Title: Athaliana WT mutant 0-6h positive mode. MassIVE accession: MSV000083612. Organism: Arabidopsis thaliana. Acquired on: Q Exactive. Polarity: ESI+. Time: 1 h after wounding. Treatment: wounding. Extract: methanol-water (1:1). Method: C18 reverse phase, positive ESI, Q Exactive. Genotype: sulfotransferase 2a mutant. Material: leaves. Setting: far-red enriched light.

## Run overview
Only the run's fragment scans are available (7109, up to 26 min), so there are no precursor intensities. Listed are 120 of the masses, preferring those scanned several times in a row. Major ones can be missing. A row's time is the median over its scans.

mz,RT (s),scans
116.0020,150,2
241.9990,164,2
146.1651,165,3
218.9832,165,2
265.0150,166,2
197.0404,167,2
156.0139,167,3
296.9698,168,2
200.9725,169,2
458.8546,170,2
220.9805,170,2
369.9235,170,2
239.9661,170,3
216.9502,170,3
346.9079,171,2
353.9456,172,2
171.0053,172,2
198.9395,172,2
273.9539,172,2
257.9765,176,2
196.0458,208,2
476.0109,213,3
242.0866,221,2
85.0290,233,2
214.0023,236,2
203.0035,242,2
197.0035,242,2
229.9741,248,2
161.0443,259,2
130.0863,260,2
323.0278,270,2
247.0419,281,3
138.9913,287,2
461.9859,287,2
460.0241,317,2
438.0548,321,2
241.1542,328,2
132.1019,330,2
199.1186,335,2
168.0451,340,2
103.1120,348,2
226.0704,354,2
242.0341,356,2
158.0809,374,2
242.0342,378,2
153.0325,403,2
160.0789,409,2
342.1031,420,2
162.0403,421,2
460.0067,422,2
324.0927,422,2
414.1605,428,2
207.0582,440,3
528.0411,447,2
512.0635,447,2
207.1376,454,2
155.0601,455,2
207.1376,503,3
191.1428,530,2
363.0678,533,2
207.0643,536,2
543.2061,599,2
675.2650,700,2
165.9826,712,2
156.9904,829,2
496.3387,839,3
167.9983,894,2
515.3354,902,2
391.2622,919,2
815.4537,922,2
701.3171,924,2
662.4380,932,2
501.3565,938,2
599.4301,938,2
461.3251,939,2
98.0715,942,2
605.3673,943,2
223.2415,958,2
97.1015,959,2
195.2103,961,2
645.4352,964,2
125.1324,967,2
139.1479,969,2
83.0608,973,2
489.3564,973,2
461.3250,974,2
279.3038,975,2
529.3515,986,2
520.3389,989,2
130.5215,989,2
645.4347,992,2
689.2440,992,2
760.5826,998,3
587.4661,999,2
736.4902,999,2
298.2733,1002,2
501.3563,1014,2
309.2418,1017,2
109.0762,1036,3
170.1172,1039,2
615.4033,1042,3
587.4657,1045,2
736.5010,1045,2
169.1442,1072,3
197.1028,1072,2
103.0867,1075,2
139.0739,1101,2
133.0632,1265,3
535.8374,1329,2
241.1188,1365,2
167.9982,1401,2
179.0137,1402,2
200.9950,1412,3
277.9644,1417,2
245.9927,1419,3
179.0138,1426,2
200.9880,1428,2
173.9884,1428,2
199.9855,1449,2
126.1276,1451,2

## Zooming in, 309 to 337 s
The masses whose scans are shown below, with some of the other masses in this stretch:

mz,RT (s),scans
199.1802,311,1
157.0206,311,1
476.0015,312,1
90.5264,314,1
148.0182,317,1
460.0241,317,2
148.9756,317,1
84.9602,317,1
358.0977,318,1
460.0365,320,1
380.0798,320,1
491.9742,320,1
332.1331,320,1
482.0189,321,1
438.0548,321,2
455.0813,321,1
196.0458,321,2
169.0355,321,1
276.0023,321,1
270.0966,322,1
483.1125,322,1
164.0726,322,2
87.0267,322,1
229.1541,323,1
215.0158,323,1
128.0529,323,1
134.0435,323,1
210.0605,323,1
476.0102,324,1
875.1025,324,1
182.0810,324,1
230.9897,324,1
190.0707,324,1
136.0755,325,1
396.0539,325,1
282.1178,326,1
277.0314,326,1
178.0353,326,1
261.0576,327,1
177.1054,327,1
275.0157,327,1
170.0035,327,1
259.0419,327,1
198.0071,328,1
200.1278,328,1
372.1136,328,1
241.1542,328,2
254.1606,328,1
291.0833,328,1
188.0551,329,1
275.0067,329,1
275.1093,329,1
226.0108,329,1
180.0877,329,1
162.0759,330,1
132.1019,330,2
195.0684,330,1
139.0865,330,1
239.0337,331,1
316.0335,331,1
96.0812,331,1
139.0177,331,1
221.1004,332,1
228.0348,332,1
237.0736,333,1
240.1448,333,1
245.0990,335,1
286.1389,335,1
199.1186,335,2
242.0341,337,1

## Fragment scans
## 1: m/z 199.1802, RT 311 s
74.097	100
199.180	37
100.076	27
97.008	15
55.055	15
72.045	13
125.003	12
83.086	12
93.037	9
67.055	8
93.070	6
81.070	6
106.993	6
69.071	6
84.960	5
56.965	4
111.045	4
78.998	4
Likely formula C11H22N2O ([M+H]+, ion C11H23N2O+).
Possible structures for C11H22N2O [M+H]+ (probability):
  0.20 3-cyclohexyl-1,1-diethylurea, CCN(CC)C(=O)NC1CCCCC1
  0.80 something else
Peak assignments:
  199.180 C11H23N2O+ (precursor)
  100.076 C5H10NO+ loss of C6H13N
  93.070 C7H9+
  83.086 C6H11+
  81.070 C6H9+
  74.097 C4H12N+
  72.045 C3H6NO+
  69.071 C5H9+
  67.055 C5H7+
  55.055 C4H7+

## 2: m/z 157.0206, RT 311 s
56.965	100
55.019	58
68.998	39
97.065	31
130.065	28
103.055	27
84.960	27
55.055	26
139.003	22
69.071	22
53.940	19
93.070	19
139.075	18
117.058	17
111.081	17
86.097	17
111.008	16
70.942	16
Unknown.

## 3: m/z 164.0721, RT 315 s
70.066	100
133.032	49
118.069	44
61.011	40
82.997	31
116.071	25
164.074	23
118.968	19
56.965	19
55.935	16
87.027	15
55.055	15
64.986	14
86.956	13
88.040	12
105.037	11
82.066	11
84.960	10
Ion formula C6H14NO2S+; adduct and structure open.
Peak assignments:
  164.074 C6H14NO2S+ (precursor)
  133.032 C5H9O2S+ loss of CH5N
  118.069 C5H12NS+ loss of CH2O2
  116.071 C5H10NO2+ loss of CH4S
  105.037 C4H9OS+ loss of C2H5NO
  88.040 C3H6NO2+ loss of C3H8S
  87.027 C4H7S+ loss of C2H7NO2
  82.066 C5H8N+
  70.066 C4H8N+ loss of C2H6O2S
  61.011 C2H5S+
  55.055 C4H7+

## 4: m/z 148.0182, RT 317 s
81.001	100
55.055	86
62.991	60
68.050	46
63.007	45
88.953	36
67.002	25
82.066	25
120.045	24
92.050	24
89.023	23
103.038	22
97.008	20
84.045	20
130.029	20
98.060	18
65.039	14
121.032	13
Small ions: 84.045 C4H6NO+, 68.050 C4H6N+, 65.039 C5H5+, 55.055 C4H7+. Commonly read as 84.045 (glutamate or glutamine fragment), though other structures fit.

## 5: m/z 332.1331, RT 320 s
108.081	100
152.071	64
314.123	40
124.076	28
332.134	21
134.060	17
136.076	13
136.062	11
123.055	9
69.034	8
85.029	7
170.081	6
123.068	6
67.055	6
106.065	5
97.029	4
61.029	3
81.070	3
[M+H]+ of C14H21NO8; a weak lead is Pyridoxine + O-Hex, Cc1ncc(COC2OC(CO)C(O)C(O)C2O)c(CO)c1O or something close to it. Likely class: Pyridines and derivatives.
Possible structures for C14H21NO8 [M+H]+ (probability):
  0.12 Pyridoxine + O-Hex, Cc1ncc(COC2OC(CO)C(O)C(O)C2O)c(CO)c1O
  0.06 Cc1ncc(COCC2OC(O)C(O)C(O)C2O)c(CO)c1O
  0.04 Cc1ncc(COC2(CO)OC(CO)C(O)C2O)c(CO)c1O
  0.78 something else
Peak assignments:
  332.134 C14H22NO8+ (precursor)
  314.123 C14H20NO7+ loss of H2O
  170.081 C8H12NO3+
  152.071 C8H10NO2+
  136.076 C8H10NO+
  136.062 C4H10NO4+
  134.060 C8H8NO+
  124.076 C7H10NO+
  108.081 C7H10N+
  106.065 C7H8N+
  85.029 C4H5O2+
  69.034 C4H5O+
  67.055 C5H7+

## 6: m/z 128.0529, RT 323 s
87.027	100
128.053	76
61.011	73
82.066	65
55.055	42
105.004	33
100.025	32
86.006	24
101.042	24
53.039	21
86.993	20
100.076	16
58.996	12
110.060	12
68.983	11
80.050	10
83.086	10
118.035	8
Best ion formula, uncertain: C6H10NS+.
Peak assignments:
  128.053 C6H10NS+ (precursor)
  101.042 C5H9S+ loss of HCN
  87.027 C4H7S+ loss of C2H3N
  86.006 C3H4NS+ loss of C3H6
  82.066 C5H8N+ loss of CH2S
  80.050 C5H6N+ loss of CH4S
  61.011 C2H5S+ loss of C4H5N
  58.996 C2H3S+ loss of C4H7N
  55.055 C4H7+ loss of C2H3NS
  53.039 C4H5+ loss of C2H5NS

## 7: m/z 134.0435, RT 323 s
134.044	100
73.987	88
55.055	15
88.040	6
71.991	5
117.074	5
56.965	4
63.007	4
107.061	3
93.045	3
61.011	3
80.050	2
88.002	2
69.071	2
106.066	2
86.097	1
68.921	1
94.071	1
Small ions: 88.040 C3H6NO2+.

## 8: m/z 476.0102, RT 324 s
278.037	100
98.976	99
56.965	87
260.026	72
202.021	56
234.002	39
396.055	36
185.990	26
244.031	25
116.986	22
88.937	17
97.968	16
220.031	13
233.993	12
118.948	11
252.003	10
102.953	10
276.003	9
[M+K]+ of C12H23NO10S3; a weak lead is Glucoraphanin, C[S+]([O-])CCCCC(=NOS(=O)(=O)O)SC1OC(CO)C(O)C(O)C1O or something close to it.
Possible structures for C12H23NO10S3 [M+K]+ (probability):
  0.14 Glucoraphanin, C[S+]([O-])CCCCC(=NOS(=O)(=O)O)SC1OC(CO)C(O)C(O)C1O
  0.86 something else
Peak assignments:
  396.055 C12H23KNO7S2+ loss of SO3
  278.037 C6H16NO7S2+
  260.026 C6H14NO6S2+
  252.003 C3H10NO10S+
  233.993 C3H8NO9S+
  98.976 H3O4S+

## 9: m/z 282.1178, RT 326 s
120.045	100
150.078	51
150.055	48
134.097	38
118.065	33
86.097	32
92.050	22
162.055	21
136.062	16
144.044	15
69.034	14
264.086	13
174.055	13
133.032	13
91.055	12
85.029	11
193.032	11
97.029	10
Mass differences fit C6H10O4 to 136.062. Small ions: 134.097 C9H12N+, 118.065 C8H8N+, 97.029 C5H5O2+, 92.050 C6H6N+, 91.055 C7H7+, 86.097 C5H12N+, 85.029 C4H5O2+, 69.034 C4H5O+. Commonly read as 86.097 (leucine or isoleucine immonium), though other structures fit.

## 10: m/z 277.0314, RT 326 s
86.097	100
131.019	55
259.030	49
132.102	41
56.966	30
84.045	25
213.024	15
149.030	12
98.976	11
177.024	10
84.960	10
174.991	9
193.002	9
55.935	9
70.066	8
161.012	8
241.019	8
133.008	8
Small ions: 70.066 C4H8N+.

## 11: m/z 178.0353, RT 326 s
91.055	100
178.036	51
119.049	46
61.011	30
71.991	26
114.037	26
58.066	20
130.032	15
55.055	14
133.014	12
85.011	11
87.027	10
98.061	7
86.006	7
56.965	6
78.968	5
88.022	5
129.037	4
Ion formula C6H12NOS2+; adduct and structure open. A better scan would help confirm this.
Possible structures for C6H11NOS2 [M+H]+ (probability):
  0.18 sulforaphane, C[S+]([O-])CCCCN=C=S
  0.82 something else
Peak assignments:
  178.036 C6H12NOS2+ (precursor)
  133.014 C5H9S2+ loss of CH3NO
  130.032 C5H8NOS+ loss of CH4S
  129.037 C6H9OS+ loss of H3NS
  114.037 C5H8NS+ loss of CH4OS
  98.061 C5H8NO+ loss of CH4S2
  88.022 C3H6NS+ loss of C3H6OS
  87.027 C4H7S+ loss of C2H5NOS
  86.006 C3H4NS+ loss of C3H8OS
  85.011 C4H5S+ loss of C2H7NOS
  78.968 CH3S2+ loss of C5H9NO
  71.991 C2H2NS+
  61.011 C2H5S+
  58.066 C3H8N+
  55.055 C4H7+

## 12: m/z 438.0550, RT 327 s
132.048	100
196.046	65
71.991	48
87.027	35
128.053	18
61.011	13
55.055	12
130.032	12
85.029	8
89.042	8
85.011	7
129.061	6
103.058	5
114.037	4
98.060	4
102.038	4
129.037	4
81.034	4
Appears at about the same time as scan 8, and the two masses fit one molecule, C12H23NO10S3, as [M+K]+ there and [M+H]+ here. Level 2: Glucoraphanin | C12H23NO10S3 | [M+H]+ | OC1C(O)C(CO)OC(SC(CCCCS(C)=O)=NOS(=O)(=O)O)C1O.
Peak assignments:
  132.048 C5H10NOS+
  130.032 C5H8NOS+
  129.037 C6H9OS+
  128.053 C6H10NS+
  114.037 C5H8NS+
  103.058 C5H11S+
  102.038 C4H8NS+
  98.060 C5H8NO+
  89.042 C4H9S+
  87.027 C4H7S+
  85.029 C4H5O2+
  85.011 C4H5S+
  81.034 C5H5O+
  71.991 C2H2NS+
  61.011 C2H5S+
  55.055 C4H7+

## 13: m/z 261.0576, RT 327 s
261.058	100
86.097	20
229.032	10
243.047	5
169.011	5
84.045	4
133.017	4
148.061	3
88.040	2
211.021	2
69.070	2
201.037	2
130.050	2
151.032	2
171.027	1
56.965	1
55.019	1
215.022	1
Mass differences fit CH4O to 229.032. Small ions: 130.050 C5H8NO3+, 55.019 C3H3O+.

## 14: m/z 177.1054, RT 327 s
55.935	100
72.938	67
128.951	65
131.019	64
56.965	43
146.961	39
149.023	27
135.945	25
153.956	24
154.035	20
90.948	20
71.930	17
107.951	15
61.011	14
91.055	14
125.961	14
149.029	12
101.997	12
Best ion formula, uncertain: C7H17N2OS+. Another ion of the same compound would help confirm this. Some main peaks are unassigned, so the spectrum may be mixed.

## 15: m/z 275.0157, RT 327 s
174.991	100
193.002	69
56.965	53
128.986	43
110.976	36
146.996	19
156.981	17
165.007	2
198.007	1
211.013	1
Probably not a sample metabolite as such: calcium adduct ion, CaC4H13NO10+.

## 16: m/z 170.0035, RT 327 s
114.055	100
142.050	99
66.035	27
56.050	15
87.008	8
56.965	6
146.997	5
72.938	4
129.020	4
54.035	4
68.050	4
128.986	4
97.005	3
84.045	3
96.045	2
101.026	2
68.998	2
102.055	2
Small ions: 66.035 C4H4N+.

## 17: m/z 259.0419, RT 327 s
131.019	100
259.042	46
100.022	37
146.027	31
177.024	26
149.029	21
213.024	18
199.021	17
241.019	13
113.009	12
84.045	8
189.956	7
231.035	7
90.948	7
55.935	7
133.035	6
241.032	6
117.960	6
Likely formula C8H12O8 ([M+Na]+, ion C8H12NaO8+).

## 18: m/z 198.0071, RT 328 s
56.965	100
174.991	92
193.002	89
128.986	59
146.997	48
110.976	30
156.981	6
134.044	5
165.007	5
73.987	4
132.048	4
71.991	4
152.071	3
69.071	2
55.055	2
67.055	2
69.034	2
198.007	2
Probably not a sample metabolite as such: calcium adduct ion, CaC6H8NO4+.

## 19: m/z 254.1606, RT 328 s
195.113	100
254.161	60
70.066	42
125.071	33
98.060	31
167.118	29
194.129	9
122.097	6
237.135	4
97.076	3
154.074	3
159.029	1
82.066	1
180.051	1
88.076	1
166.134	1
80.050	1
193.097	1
[M+H]+ of C11H19N5O2; a weak lead is Verpacamide A, NC(N)=NCCCC1NC(=O)C2CCCN2C1=O or something close to it.
Possible structures for C11H19N5O2 [M+H]+ (probability):
  0.39 Verpacamide A, NC(N)=NCCCC1NC(=O)C2CCCN2C1=O
  0.61 something else
Peak assignments:
  254.161 C11H20N5O2+ (precursor)
  237.135 C11H17N4O2+ loss of NH3
  195.113 C10H15N2O2+ loss of CH5N3
  194.129 C10H16N3O+ loss of CH4N2O
  167.118 C9H15N2O+ loss of C2H5N3O
  125.071 C6H9N2O+
  122.097 C8H12N+
  98.060 C5H8NO+
  70.066 C4H8N+

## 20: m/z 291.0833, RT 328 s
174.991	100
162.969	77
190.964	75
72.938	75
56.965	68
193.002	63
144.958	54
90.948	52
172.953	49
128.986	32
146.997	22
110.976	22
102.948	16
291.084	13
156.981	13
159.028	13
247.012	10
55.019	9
Probably not a sample metabolite as such: calcium adduct ion, CaC7H20N2O6Na+.

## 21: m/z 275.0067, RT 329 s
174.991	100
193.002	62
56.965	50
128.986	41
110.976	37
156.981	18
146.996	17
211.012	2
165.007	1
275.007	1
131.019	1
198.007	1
Probably not a sample metabolite as such: calcium adduct ion, CaC8H11O8+.

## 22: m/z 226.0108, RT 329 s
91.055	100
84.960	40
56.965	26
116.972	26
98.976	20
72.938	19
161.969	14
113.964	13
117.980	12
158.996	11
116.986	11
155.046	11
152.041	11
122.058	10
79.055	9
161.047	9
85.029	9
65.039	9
Ion formula C7H9KNO5+; adduct and structure open. Another ion of the same compound would help confirm this. Some main peaks are unassigned, so the spectrum may be mixed.

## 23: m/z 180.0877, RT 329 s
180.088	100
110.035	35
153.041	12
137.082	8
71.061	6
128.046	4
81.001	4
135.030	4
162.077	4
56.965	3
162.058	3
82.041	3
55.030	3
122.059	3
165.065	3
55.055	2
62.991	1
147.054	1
[M+H]+ of C7H9N5O; a weak lead is CN(C)c1nc2nc[nH]c2c(=O)[nH]1 or something close to it.
Possible structures for C7H9N5O [M+H]+ (probability):
  0.38 CN(C)c1nc2nc[nH]c2c(=O)[nH]1
  0.62 something else
Peak assignments:
  180.088 C7H10N5O+ (precursor)
  162.077 C7H8N5+ loss of H2O
  137.082 C6H9N4+ loss of HNCO
  135.030 C5H3N4O+ loss of C2H7N
  110.035 C4H4N3O+ loss of C3H6N2
  82.041 C3H4N3+ loss of C4H6N2O
  71.061 C3H7N2+
  55.055 C4H7+
  55.030 C2H3N2+

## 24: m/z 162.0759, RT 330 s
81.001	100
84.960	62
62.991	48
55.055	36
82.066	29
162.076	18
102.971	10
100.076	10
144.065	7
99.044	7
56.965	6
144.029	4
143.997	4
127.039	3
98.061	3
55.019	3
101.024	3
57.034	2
Likely formula C6H11NO4 ([M+H]+, ion C6H12NO4+). Some main peaks are unassigned, so the spectrum may be mixed.

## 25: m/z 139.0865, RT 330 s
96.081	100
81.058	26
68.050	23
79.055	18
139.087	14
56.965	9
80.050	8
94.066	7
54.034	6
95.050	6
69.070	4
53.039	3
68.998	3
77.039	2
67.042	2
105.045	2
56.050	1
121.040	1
Likely formula C7H10N2O ([M+H]+, ion C7H11N2O+).
Peak assignments:
  139.087 C7H11N2O+ (precursor)
  96.081 C6H10N+ loss of HNCO
  95.050 C6H7O+ loss of CH4N2
  94.066 C6H8N+ loss of CH3NO
  80.050 C5H6N+ loss of C2H5NO
  79.055 C6H7+ loss of CH4N2O
  68.050 C4H6N+ loss of C3H5NO
  54.034 C3H4N+ loss of C4H7NO

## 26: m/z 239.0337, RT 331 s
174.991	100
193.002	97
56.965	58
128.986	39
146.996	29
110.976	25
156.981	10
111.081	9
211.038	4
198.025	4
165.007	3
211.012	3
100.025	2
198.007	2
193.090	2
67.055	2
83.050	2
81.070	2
Probably not a sample metabolite as such: calcium adduct ion, CaC8H11N2O4+.

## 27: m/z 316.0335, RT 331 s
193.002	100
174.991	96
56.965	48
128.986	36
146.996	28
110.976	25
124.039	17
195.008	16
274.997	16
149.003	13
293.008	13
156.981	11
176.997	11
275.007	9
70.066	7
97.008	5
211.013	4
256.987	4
Probably not a sample metabolite as such: calcium adduct ion, CaC10H14NO8+.

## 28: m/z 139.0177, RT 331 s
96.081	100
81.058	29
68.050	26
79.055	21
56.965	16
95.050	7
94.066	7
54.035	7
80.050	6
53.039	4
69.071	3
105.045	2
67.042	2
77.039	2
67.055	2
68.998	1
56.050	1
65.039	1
Not annotated.

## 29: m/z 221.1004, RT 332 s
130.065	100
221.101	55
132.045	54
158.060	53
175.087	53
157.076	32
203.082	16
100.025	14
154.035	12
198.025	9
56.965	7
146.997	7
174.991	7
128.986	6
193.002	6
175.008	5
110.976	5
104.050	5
Ion formula C8H14N4NaO2+; adduct and structure open. Another ion of the same compound would help confirm this. Some main peaks are unassigned, so the spectrum may be mixed.

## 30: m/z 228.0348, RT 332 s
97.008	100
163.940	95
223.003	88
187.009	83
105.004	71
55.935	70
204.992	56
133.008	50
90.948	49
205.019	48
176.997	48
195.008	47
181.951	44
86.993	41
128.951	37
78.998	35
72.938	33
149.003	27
No annotation.

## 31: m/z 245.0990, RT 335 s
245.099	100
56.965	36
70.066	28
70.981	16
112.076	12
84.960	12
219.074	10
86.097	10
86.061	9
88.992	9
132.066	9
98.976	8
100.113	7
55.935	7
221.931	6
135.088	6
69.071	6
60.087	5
Small ions: 69.071 C5H9+.

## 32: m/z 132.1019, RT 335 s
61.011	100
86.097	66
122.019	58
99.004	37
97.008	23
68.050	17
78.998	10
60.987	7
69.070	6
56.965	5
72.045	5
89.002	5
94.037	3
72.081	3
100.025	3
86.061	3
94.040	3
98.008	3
Likely formula C6H13NO2 ([M+H]+, ion C6H14NO2+). Some main peaks are unassigned, so the spectrum may be mixed.

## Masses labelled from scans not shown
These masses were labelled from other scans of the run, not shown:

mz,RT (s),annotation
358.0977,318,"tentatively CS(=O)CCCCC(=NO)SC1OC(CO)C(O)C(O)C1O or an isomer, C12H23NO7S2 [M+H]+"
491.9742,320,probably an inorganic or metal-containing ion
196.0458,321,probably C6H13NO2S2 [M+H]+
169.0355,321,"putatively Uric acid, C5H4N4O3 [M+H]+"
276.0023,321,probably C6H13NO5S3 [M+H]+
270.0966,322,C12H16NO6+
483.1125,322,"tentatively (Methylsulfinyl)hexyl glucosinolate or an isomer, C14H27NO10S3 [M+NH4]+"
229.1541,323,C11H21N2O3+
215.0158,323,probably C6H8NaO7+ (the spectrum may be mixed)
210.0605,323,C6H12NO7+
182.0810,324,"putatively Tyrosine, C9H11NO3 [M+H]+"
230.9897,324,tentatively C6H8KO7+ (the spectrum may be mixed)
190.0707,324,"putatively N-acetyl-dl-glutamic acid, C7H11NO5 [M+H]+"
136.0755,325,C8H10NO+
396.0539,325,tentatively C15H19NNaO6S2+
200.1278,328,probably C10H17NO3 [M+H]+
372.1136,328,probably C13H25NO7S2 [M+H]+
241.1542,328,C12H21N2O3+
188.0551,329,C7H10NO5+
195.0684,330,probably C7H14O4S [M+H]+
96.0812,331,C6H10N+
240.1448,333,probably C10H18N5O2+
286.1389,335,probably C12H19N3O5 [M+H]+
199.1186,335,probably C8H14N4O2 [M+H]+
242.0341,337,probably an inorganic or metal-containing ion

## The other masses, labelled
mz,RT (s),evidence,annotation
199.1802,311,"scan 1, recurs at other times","probably C11H22N2O [M+H]+ (perhaps background, or a peak's tail)"
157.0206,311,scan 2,unknown
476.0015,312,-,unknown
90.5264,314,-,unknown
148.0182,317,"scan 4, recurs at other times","unknown (perhaps background, or a peak's tail)"
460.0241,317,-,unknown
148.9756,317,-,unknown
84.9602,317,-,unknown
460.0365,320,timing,probably [M+Na]+ of the molecule that gives 438.0548 (putatively Glucoraphanin)
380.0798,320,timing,probably [M+Na]+ of the molecule that gives 358.0977 (tentatively CS(=O)CCCCC(=NO)SC1OC(CO)C(O)C(O)C1O or an isomer)
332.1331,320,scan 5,"tentatively Pyridoxine + O-Hex or an isomer, C14H21NO8 [M+H]+"
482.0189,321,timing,probably [M+2Na-H]+ of the molecule that gives 438.0548 (putatively Glucoraphanin)
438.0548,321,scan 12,"putatively Glucoraphanin, C12H23NO10S3 [M+H]+"
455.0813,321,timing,probably [M+NH4]+ of the molecule that gives 438.0548 (putatively Glucoraphanin)
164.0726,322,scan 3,C6H14NO2S+
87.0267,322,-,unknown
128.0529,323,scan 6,tentatively C6H10NS+
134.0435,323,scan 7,unknown
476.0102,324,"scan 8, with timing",probably [M+K]+ of the molecule that gives 438.0548 (putatively Glucoraphanin)
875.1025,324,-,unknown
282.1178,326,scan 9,unknown
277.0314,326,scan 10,unknown
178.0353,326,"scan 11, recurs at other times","probably C6H12NOS2+ (perhaps background, or a peak's tail)"
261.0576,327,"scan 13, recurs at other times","unknown (perhaps background, or a peak's tail)"
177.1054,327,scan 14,tentatively C7H17N2OS+ (the spectrum may be mixed)
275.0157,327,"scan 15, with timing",probably [M+K]+ of the molecule that gives 259.0419 (C8H12O8)
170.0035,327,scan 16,unknown
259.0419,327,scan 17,probably C8H12O8 [M+Na]+
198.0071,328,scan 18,probably a calcium adduct ion
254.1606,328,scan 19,"tentatively Verpacamide A or an isomer, C11H19N5O2 [M+H]+"
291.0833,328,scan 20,probably a calcium adduct ion
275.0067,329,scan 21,probably a calcium adduct ion
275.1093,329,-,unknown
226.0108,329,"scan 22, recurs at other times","probably C7H9KNO5+ (the spectrum may be mixed) (perhaps background, or a peak's tail)"
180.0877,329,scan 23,"tentatively CN(C)c1nc2nc[nH]c2c(=O)[nH]1 or an isomer, C7H9N5O [M+H]+"
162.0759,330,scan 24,probably C6H11NO4 [M+H]+ (the spectrum may be mixed)
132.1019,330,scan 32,probably C6H13NO2 [M+H]+ (the spectrum may be mixed)
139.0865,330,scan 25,probably C7H10N2O [M+H]+
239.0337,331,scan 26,probably a calcium adduct ion
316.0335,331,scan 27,probably a calcium adduct ion
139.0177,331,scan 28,unknown
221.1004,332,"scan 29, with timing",probably [M+Na]+ of the molecule that gives 199.1186 (C8H14N4O2)
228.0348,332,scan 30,unknown
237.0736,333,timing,probably [M+K]+ of the molecule that gives 199.1186 (C8H14N4O2)
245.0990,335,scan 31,unknown

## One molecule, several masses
- At 318 s, 2 masses probably come from one molecule, tentatively CS(=O)CCCCC(=NO)SC1OC(CO)C(O)C(O)C1O or an isomer (C12H23NO7S2): 358.0977 [M+H]+ and 380.0798 [M+Na]+.
- At 321 s, 5 masses probably come from one molecule, putatively Glucoraphanin (C12H23NO10S3): 438.0548 [M+H]+, 460.0365 [M+Na]+, 455.0813 [M+NH4]+, 476.0102 [M+K]+ and 482.0189 [M+2Na-H]+.
- At 327 s, 2 masses probably come from one molecule, C8H12O8: 259.0419 [M+Na]+ and 275.0157 [M+K]+.
- At 335 s, 3 masses probably come from one molecule, C8H14N4O2: 199.1186 [M+H]+, 221.1004 [M+Na]+ and 237.0736 [M+K]+.